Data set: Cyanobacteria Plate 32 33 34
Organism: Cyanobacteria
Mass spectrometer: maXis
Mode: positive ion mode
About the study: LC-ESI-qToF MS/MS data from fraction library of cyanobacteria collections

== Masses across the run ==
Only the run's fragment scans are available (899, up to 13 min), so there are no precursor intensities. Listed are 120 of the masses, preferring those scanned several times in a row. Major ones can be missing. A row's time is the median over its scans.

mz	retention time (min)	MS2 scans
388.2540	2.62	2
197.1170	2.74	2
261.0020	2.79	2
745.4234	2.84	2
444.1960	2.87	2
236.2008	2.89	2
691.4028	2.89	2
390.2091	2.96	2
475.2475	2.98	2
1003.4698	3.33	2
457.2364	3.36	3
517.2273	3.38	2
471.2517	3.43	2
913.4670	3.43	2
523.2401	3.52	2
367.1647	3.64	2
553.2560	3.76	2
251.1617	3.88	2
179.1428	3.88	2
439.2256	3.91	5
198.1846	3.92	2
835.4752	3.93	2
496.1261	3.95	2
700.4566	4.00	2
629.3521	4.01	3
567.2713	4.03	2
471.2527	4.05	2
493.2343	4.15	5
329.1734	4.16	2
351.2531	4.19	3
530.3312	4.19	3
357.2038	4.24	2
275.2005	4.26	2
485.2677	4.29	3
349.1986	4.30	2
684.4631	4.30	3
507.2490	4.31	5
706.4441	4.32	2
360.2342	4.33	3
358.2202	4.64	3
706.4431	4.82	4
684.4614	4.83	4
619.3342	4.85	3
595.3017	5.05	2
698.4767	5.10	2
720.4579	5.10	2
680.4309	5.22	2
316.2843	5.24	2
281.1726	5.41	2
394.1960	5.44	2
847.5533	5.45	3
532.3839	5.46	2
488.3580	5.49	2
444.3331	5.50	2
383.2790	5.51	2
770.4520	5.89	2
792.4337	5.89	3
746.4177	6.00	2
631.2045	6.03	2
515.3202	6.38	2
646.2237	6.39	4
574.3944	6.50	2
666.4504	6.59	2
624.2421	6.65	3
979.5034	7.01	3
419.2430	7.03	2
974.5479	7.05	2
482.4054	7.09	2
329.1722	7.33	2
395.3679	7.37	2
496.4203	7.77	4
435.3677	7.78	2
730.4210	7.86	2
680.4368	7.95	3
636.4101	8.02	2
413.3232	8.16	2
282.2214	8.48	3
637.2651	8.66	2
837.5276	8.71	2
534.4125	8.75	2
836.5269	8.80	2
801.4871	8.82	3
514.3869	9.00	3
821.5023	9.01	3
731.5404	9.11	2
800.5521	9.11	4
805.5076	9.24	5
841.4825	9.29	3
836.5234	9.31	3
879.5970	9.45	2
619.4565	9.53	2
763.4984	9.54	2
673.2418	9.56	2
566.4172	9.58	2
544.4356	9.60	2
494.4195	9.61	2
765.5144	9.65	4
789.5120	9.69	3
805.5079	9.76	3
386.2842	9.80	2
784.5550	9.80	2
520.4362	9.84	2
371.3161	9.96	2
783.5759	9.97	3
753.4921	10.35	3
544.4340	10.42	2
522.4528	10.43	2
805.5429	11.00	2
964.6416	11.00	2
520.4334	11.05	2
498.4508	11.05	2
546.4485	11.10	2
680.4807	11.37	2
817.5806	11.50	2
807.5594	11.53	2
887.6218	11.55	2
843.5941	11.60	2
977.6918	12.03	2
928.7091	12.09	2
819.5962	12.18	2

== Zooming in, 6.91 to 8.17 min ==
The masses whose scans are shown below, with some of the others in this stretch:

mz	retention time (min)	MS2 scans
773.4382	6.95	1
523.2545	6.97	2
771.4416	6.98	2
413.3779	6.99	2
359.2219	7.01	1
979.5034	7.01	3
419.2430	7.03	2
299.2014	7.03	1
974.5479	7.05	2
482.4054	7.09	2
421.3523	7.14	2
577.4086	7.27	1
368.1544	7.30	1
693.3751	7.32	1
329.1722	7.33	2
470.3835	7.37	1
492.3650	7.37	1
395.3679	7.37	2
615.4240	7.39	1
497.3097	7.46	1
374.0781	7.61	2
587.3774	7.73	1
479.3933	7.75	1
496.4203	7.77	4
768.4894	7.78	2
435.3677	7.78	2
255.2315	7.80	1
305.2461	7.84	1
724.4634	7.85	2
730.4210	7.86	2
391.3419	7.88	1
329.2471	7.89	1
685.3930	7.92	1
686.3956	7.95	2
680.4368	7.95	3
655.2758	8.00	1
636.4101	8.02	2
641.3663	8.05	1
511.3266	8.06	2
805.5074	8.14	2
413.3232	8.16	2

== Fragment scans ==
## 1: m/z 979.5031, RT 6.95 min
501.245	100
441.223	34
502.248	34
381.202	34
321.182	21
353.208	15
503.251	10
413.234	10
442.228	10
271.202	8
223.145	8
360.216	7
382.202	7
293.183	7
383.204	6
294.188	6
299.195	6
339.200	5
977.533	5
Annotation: Fragments: 413.234 C25H33O5+, 381.202 C22H30NaO4+, 353.208 C21H30NaO3+, 321.182 C20H26NaO2+. The ion is C52H76NaO16+. Likely class: Prenol lipids.

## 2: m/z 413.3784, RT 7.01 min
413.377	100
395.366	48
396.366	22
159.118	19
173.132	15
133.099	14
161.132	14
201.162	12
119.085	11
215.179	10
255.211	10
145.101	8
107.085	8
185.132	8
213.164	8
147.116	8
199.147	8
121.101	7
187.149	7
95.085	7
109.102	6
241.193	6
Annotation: Peaks explained: 395.366 C29H47+, 201.162 C15H21+, 173.132 C13H17+, 161.132 C12H17+, 159.118 C12H15+, 119.085 C9H11+. The ion is C29H49O+. Likely class: Steroids and steroid derivatives.

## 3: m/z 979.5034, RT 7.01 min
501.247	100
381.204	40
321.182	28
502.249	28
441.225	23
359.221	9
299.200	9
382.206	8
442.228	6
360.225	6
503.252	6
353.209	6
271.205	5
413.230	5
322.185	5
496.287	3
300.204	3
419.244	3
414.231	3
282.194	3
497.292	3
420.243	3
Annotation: Assigned product ions: 321.182 C20H26NaO2+, 299.200 C20H27O2+, 271.205 C19H27O+. The ion is C52H76NaO16+. Likely class: Prenol lipids.

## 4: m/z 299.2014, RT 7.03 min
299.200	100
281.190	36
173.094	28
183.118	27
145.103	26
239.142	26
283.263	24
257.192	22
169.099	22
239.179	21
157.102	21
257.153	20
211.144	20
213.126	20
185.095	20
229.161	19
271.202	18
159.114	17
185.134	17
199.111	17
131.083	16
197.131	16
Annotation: Precursor loses H2O to 281.190, C2H2O to 257.192, C3H6 to 257.153, C2H4O2 to 239.179. The ion is C20H27O2+. A better scan would help confirm this.

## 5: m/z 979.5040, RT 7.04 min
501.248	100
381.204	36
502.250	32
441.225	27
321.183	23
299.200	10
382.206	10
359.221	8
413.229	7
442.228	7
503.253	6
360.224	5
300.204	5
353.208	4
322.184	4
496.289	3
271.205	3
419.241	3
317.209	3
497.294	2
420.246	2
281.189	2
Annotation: Fragments: 353.208 C21H30NaO3+, 299.200 C20H27O2+. The ion is C52H76NaO16+. Likely class: Prenol lipids.

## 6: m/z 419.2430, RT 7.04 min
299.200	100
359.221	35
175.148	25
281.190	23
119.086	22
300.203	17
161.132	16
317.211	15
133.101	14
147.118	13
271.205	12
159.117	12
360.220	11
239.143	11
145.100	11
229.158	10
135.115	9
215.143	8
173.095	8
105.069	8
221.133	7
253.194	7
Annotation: Peaks explained: 359.221 C22H31O4+, 299.200 C20H27O2+, 175.148 C13H19+. The ion is C24H35O6+.

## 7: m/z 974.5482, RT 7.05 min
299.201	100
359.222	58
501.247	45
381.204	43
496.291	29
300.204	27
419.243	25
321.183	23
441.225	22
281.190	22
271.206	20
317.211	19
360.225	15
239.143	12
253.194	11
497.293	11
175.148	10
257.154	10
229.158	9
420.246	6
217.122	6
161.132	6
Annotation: The ion is C52H80NO16+. This ion alone may not settle the call.

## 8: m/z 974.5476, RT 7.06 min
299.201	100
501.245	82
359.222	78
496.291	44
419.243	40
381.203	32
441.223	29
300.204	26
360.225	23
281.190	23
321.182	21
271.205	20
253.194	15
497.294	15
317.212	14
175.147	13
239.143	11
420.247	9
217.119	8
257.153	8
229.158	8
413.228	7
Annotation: The ion is C52H80NO16+. This ion alone may not settle the call.

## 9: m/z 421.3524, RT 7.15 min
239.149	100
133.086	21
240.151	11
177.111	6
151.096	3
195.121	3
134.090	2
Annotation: C23H49O6+; most likely C23H48O6 as [M+H]+. No structure assigned.
Ranked candidates for C23H48O6 [M+H]+: 2-[2-[2-[2-(2-tridecoxyethoxy)ethoxy]ethoxy]ethoxy]ethanol, CCCCCCCCCCCCCOCCOCCOCCOCCOCCO 0.46 | CC(C)CC(C)CC(C)CC(C)COCCOCCOCCOCCOCCO 0.04 | CC(C)CC(C)CCCC(C)CCOCCOCCOCCOCCOCCO 0.03 | none of these 0.47

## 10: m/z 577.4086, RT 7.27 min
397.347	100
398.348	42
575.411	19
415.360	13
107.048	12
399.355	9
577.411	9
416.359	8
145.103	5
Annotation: Tentative composition C34H57O7+. A better scan would help confirm this.
Ranked candidates for C34H56O7 [M+H]+: CC1CCC2(CC3CC4C5CCC6CC(OC7OC(CO)C(O)C(O)C7O)CCC6(C)C5CCC4(C)C3C2C)OC1 0.10 | CC(C)C(C)CCC(C)C1CCC2C3CC=C4CC(OC5OC(CO)C(O)C(O)C5O)CCC4(C)C3C(=O)CC12C 0.09 | CC(=O)OCC12CCC3C(CC(OC(C)=O)C4(O)CC(OC(C)=O)CCC34C)C1CCC2C(C)CCC(C)C(C)C 0.03 | none of these 0.78

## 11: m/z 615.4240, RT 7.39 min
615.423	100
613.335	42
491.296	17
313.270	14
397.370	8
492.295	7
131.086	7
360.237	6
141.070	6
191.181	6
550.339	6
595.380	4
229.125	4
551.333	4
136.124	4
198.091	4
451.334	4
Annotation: Fragments with one fitting formula: 141.070 C11H9+, 131.086 C10H11+.

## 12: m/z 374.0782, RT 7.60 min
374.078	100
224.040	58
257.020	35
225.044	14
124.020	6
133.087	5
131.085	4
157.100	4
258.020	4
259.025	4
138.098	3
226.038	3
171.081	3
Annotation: C21H16N3S2+; most likely C21H15N3S2 as [M+H]+. No structure assigned.

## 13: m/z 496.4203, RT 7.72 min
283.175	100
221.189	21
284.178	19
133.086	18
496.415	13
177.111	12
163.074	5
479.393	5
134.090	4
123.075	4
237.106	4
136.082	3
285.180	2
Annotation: Fragments: 479.393 C26H55O7+, 283.175 C12H27O7+, 221.189 C15H25O+. C26H58NO7+; most likely C26H54O7 as [M+NH4]+. No structure assigned.
Ranked candidates for C26H54O7 [M+NH4]+: 3,6,9,12,15,18-Hexaoxadotriacontan-1-ol, CCCCCCCCCCCCCCOCCOCCOCCOCCOCCOCCO 0.28 | CCCCCCCCCCCCC(C)OCCOCCOCCOCCOCCOCCO (in silico) 0.05 | none of these 0.67

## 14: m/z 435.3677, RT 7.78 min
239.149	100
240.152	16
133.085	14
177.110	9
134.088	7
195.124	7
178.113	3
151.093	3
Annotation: Tentative composition C24H51O6+. This ion alone may not settle the call.

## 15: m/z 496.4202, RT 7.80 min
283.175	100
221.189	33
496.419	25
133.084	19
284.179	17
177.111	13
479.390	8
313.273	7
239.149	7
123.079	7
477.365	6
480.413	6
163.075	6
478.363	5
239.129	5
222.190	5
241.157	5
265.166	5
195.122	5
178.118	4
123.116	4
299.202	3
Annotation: Assigned product ions: 283.175 C12H27O7+, 221.189 C15H25O+. C26H58NO7+; most likely C26H54O7 as [M+NH4]+. No structure assigned.
Ranked candidates for C26H54O7 [M+NH4]+: 3,6,9,12,15,18-Hexaoxadotriacontan-1-ol, CCCCCCCCCCCCCCOCCOCCOCCOCCOCCOCCO 0.28 | CCCCCCCCCCCCC(C)OCCOCCOCCOCCOCCOCCO (in silico) 0.05 | none of these 0.67

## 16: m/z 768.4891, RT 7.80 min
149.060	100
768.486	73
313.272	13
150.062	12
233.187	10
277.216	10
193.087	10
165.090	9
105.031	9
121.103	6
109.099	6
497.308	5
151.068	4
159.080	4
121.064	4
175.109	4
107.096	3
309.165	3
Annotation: Assigned ions: 497.308 C27H45O8+, 313.272 C19H37O3+, 277.216 C18H29O2+, 193.087 C11H13O3+, 165.090 C10H13O2+, 149.060 C9H9O2+. C41H70NO12+; most likely C41H66O12 as [M+NH4]+. No structure assigned. Likely class: Benzene and substituted derivatives.
Ranked candidates for C41H66O12 [M+NH4]+: CCCCCCCCc1ccc(OCCOCCOCCOCCOCCOCCOCCOCCOCCOCCOC(=O)c2ccccc2)cc1 0.46 | CC(C)(C)CC(C)(C)c1ccc(OCCOCCOCCOCCOCCOCCOCCOCCOCCOCCOC(=O)c2ccccc2)cc1 (in silico) 0.07 | none of these 0.47

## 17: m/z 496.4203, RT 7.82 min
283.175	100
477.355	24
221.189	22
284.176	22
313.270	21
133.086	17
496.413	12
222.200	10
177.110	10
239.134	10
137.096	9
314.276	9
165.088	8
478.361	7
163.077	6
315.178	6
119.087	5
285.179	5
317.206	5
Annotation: Fragment formulas: 283.175 C12H27O7+, 221.189 C15H25O+, 137.096 C9H13O+. C26H58NO7+; most likely C26H54O7 as [M+NH4]+. No structure assigned.
Ranked candidates for C26H54O7 [M+NH4]+: 3,6,9,12,15,18-Hexaoxadotriacontan-1-ol, CCCCCCCCCCCCCCOCCOCCOCCOCCOCCOCCO 0.46 | none of these 0.54

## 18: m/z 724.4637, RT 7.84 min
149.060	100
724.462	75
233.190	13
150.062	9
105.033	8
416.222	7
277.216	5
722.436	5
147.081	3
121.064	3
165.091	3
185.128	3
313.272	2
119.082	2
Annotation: C39H66NO11+; most likely C39H62O11 as [M+NH4]+. No structure assigned. Likely class: Benzene and substituted derivatives.
Ranked candidates for C39H62O11 [M+NH4]+: CCCCCCCCc1ccc(OCCOCCOCCOCCOCCOCCOCCOCCOCCOC(=O)c2ccccc2)cc1 0.43 | CC(C)(C)CC(C)(C)c1ccc(OCCOCCOCCOCCOCCOCCOCCOCCOCCOC(=O)c2ccccc2)cc1 (in silico) 0.08 | none of these 0.49

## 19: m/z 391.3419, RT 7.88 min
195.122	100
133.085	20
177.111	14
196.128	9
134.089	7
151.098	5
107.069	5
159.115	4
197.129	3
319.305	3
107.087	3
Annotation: The ion is C22H47O5+. This ion alone may not settle the call.

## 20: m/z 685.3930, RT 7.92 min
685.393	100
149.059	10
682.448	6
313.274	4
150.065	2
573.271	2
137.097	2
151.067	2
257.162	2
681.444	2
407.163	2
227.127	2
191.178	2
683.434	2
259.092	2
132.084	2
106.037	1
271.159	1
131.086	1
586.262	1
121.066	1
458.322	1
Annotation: Tentative composition C37H58NaO10+. This ion alone may not settle the call.

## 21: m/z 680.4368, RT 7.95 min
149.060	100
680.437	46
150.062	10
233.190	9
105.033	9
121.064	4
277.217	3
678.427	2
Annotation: Assigned ions: 233.190 C16H25O+, 149.060 C9H9O2+, 105.033 C7H5O+. Tentatively CCCCCCCCc1ccc(OCCOCCOCCOCCOCCOCCOCCOCCOC(=O)c2ccccc2)cc1 (C37H58O10, [M+NH4]+).
Ranked candidates for C37H58O10 [M+NH4]+: CCCCCCCCc1ccc(OCCOCCOCCOCCOCCOCCOCCOCCOC(=O)c2ccccc2)cc1 0.68 | none of these 0.32

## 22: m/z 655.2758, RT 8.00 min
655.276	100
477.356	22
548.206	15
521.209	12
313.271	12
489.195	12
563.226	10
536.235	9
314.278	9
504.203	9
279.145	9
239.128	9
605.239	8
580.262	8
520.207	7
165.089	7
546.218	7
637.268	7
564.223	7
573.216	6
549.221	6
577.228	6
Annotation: Precursor loses C6H6 to 577.228. Assigned product ions: 605.239 C35H33N4O6+, 563.226 C33H31N4O5+, 536.235 C29H34N3O7+, 521.209 C32H29N2O5+, 520.207 C28H30N3O7+, 504.203 C29H30NO7+. Tentative composition C36H39N4O8+.

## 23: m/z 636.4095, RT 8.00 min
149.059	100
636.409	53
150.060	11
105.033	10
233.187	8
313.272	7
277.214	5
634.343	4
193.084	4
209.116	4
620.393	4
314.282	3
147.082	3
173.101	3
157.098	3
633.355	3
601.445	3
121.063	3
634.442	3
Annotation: Assigned product ions: 313.272 C19H37O3+, 149.059 C9H9O2+, 105.033 C7H5O+. C35H58NO9+; most likely C35H54O9 as [M+NH4]+. No structure assigned.
Ranked candidates for C35H54O9 [M+NH4]+: CC(C)(C)CC(C)(C)c1ccc(OCCOCCOCCOCCOCCOCCOCCOC(=O)c2ccccc2)cc1 (in silico) 0.17 | CCCCCCCCc1ccc(OCCOCCOCCOCCOCCOCCOCCOC(=O)c2ccccc2)cc1 0.04 | none of these 0.79

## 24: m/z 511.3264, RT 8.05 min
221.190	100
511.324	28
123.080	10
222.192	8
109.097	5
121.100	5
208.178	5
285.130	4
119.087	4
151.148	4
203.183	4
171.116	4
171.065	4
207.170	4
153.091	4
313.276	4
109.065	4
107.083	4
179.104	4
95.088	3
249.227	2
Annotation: Assigned ions: 221.190 C15H25O+, 123.080 C8H11O+. Tentative composition C28H47O8+.

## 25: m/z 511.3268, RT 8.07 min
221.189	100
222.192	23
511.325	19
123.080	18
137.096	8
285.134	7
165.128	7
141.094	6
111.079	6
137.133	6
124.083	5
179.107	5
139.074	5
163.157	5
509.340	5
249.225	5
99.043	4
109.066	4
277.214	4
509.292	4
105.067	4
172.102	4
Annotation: Tentative composition C28H47O8+. A better scan would help confirm this.

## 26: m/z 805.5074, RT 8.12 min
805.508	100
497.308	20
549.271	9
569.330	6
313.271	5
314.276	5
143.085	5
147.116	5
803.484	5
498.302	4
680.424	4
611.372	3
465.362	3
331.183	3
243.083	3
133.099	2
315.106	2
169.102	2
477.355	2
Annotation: Fragments with one fitting formula: 169.102 C13H13+, 147.116 C11H15+, 143.085 C11H11+.

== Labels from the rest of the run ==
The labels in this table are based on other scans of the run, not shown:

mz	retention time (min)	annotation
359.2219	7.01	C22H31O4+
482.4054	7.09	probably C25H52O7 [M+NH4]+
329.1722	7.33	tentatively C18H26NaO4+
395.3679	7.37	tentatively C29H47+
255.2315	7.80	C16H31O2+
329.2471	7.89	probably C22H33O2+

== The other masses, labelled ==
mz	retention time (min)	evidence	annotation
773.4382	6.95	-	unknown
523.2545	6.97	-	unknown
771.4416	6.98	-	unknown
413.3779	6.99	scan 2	C29H49O+
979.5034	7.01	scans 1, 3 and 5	C52H76NaO16+
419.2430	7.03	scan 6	C24H35O6+
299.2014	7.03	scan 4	probably C20H27O2+
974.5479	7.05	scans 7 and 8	probably C52H80NO16+
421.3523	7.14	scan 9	probably C23H48O6 [M+H]+
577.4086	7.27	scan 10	tentatively C34H57O7+
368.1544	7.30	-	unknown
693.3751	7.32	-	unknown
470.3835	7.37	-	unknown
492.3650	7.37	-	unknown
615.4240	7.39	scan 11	unknown
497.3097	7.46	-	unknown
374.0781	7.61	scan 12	probably C21H15N3S2 [M+H]+
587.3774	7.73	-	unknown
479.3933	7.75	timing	probably [M+H]+ of the molecule that gives 496.4203 (C26H54O7)
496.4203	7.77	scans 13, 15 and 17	probably C26H54O7 [M+NH4]+
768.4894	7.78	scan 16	probably C41H66O12 [M+NH4]+
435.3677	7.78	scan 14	tentatively C24H51O6+
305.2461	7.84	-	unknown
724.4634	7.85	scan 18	probably C39H62O11 [M+NH4]+
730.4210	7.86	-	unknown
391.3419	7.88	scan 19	probably C22H47O5+
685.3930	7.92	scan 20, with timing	probably [M+Na]+ of the molecule that gives 680.4368 (C37H58O10), usually a lab contaminant
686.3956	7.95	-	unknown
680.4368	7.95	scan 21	tentatively CCCCCCCCc1ccc(OCCOCCOCCOCCOCCOCCOCCOCCOC(=O)c2ccccc2)cc1, C37H58O10 [M+NH4]+, usually a lab contaminant
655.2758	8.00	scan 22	tentatively C36H39N4O8+
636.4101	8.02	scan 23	probably C35H54O9 [M+NH4]+
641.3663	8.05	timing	probably [M+Na]+ of the molecule that gives 636.4101 (C35H54O9)
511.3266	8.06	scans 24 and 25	tentatively C28H47O8+
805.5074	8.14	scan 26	unknown
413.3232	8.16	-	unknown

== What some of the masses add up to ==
- At 7.77 min, 2 masses probably come from one molecule, C26H54O7: 496.4203 [M+NH4]+ and 479.3933 [M+H]+.
- At 7.95 min, 2 masses probably come from one molecule, tentatively CCCCCCCCc1ccc(OCCOCCOCCOCCOCCOCCOCCOCCOC(=O)c2ccccc2)cc1 (C37H58O10), usually a lab contaminant: 680.4368 [M+NH4]+ and 685.3930 [M+Na]+.
- At 8.02 min, 2 masses probably come from one molecule, C35H54O9: 636.4101 [M+NH4]+ and 641.3663 [M+Na]+.